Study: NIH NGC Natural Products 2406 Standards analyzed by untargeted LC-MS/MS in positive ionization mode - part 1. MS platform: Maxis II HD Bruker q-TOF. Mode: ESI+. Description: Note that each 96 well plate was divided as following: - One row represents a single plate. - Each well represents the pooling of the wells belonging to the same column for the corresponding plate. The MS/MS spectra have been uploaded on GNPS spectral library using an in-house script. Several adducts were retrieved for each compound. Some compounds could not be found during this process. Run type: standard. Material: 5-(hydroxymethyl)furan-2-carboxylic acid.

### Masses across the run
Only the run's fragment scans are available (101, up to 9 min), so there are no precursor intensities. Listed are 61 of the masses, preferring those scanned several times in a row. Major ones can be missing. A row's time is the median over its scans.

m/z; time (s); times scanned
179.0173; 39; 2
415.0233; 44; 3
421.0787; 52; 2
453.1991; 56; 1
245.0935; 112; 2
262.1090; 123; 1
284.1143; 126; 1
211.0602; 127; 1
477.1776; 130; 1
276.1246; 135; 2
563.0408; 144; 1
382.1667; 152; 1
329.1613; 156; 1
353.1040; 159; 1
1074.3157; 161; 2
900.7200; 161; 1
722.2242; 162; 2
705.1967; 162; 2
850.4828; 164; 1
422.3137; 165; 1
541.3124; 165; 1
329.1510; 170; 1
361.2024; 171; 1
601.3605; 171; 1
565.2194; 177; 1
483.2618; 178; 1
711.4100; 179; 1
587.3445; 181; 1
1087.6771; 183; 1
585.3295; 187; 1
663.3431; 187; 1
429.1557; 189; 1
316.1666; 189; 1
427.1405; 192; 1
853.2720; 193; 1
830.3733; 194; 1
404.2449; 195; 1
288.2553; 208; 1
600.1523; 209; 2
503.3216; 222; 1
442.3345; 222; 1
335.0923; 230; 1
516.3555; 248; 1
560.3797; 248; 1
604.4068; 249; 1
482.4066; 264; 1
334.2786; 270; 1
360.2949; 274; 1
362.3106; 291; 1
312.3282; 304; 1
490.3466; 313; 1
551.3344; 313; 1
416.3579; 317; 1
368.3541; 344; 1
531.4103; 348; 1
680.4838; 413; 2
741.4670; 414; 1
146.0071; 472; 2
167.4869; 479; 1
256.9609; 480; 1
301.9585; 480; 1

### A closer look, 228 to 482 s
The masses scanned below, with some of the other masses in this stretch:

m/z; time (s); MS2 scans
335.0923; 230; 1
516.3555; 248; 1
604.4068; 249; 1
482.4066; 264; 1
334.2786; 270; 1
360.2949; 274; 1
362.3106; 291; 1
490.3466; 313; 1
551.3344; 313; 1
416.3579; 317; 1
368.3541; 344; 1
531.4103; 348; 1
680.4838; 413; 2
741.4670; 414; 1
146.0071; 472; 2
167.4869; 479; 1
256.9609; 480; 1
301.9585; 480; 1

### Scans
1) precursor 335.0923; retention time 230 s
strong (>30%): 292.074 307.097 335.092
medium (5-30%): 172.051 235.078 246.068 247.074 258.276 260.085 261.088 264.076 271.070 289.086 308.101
Composition C20H15O5+; not identified further. Likely class: Angucyclines.
Fragment ions: 335.092 C20H15O5+ precursor; 307.097 C19H15O4+ (loss of CO); 289.086 C19H13O3+ (loss of CH2O2); 247.074 C17H11O2+ (loss of C3H4O3); 235.078 C16H11O2+

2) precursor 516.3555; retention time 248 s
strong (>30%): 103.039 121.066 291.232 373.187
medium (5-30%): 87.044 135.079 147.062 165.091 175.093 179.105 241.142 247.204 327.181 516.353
Likely formula C27H46O8 ([M+NH4]+, ion C27H50NO8+).
Fragment ions: 516.353 C27H50NO8+ precursor; 373.187 C18H29O8+; 327.181 C17H27O6+; 291.232 C19H31O2+; 247.204 C17H27O+; 241.142 C13H21O4+; 179.105 C11H15O2+; 165.091 C10H13O2+; 135.079 C9H11O+; 121.066 C8H9O+; 103.039 C4H7O3+; 87.044 C4H7O2+
Structure candidates for C27H46O8 [M+NH4]+, most likely first: CCCCCCCCCc1ccc(OCCOCCOCCOCCOCCOCC(=O)O)cc1, p=0.40; CCCCCCC(C)(C)c1ccc(OCCOCCOCCOCCOCCOCC(=O)O)cc1 (in silico), p=0.06; CCC(C)CCC(CC)c1ccc(OCCOCCOCCOCCOCCOCC(=O)O)cc1, p=0.03; none of these, p=0.51

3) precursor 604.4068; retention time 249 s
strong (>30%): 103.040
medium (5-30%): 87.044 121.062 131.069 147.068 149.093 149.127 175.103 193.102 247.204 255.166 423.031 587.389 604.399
Best ion formula, uncertain: C31H58NO10+.
Fragment ions: 604.399 C31H58NO10+ precursor; 247.204 C17H27O+; 193.102 C15H13+; 131.069 C6H11O3+; 103.040 C4H7O3+; 87.044 C4H7O2+
Structure candidates for C31H54O10 [M+NH4]+, most likely first: CCCCCCCCCc1ccc(OCCOCCOCCOCCOCCOCCOCCOCC(=O)O)cc1, p=0.37; CCC(C)CCC(CC)c1ccc(OCCOCCOCCOCCOCCOCCOCCOCC(=O)O)cc1, p=0.03; none of these, p=0.60

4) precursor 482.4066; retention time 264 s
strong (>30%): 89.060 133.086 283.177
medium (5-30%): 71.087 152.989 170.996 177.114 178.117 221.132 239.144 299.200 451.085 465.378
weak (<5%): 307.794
Likely formula C25H52O7 ([M+NH4]+, ion C25H56NO7+). Likely class: Organooxygen compounds.
Fragment ions: 465.378 C25H53O7+ (loss of NH3); 283.177 C12H27O7+; 71.087 C5H11+
Structure candidates for C25H52O7 [M+NH4]+, most likely first: CCCCCCCCCCCCCOCCOCCOCCOCCOCCOCCO, p=0.22; CCCCCCCCCCCC(C)OCCOCCOCCOCCOCCOCCO (in silico), p=0.10; none of these, p=0.68

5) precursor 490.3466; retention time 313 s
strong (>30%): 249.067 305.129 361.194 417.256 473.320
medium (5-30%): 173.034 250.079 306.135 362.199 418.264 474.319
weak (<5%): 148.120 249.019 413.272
Best ion formula, uncertain: C29H49NO3P+. Likely class: Benzene and substituted derivatives. This scan alone may not settle the call.
Fragment ions: 473.320 C29H46O3P+ (loss of NH3); 417.256 C25H38O3P+ (loss of C4H11N); 361.194 C21H30O3P+; 305.129 C17H22O3P+
Structure candidates for C29H45O3P [M+NH4]+, most likely first: bis(2,4-ditert-butylphenyl) methyl phosphite, COP(Oc1ccc(C(C)(C)C)cc1C(C)(C)C)Oc1ccc(C(C)(C)C)cc1C(C)(C)C, p=0.29; CC(C)(C)c1ccc(OP(C)(=O)Oc2ccc(C(C)(C)C)cc2C(C)(C)C)c(C(C)(C)C)c1, p=0.08; none of these, p=0.63

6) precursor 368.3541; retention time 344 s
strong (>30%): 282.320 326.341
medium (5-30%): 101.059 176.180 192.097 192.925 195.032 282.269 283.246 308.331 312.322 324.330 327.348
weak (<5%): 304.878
Composition C23H46NO2+; not identified further. Some main peaks are unassigned, so the spectrum may be mixed.

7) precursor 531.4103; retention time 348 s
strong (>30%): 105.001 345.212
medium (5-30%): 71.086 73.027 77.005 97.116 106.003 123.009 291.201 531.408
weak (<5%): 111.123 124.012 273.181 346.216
Likely formula C30H58O5S ([M+H]+, ion C30H59O5S+). Likely class: Carboxylic acids and derivatives.
Fragment ions: 531.408 C30H59O5S+ precursor; 345.212 C18H33O4S+; 291.201 C15H31O3S+; 105.001 C3H5O2S+; 77.005 C2H5OS+; 73.027 C3H5O2+; 71.086 C5H11+
Structure candidates for C30H58O5S [M+H]+, most likely first: Didodecyl 3,3'-sulphinylbispropionate, CCCCCCCCCCCCOC(=O)CC[S+]([O-])CCC(=O)OCCCCCCCCCCCC, p=0.44; CCCCCCCCCCCCOC(=O)CCSCCC(=O)OCCCCCCC(O)CCCCC, p=0.04; CCCCCCCCCCCCOC(=O)CCSCC(O)C(=O)OCCCCCCCCCCCC, p=0.03; CCCCCCCCCCCCOC(=O)CCSCCC(=O)OCCCCCCCCCCCCO (in silico), p=0.03; none of these, p=0.46

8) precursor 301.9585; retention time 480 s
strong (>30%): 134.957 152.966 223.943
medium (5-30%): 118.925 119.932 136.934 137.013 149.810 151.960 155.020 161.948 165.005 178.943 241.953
Likely inorganic or metal-containing ion.

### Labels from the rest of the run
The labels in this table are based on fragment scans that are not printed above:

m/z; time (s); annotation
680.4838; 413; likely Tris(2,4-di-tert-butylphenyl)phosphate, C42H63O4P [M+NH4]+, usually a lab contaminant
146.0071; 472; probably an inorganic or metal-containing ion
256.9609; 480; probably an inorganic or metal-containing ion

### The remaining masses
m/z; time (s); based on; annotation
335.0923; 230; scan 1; C20H15O5+
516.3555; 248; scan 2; probably C27H46O8 [M+NH4]+
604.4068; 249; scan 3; tentatively C31H58NO10+
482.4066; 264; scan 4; probably C25H52O7 [M+NH4]+
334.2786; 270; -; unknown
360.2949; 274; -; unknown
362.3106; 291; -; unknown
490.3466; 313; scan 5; tentatively C29H49NO3P+
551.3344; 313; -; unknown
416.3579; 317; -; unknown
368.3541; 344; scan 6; probably C23H46NO2+ (the spectrum may be mixed)
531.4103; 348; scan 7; probably C30H58O5S [M+H]+
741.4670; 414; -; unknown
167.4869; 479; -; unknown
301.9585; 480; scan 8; probably an inorganic or metal-containing ion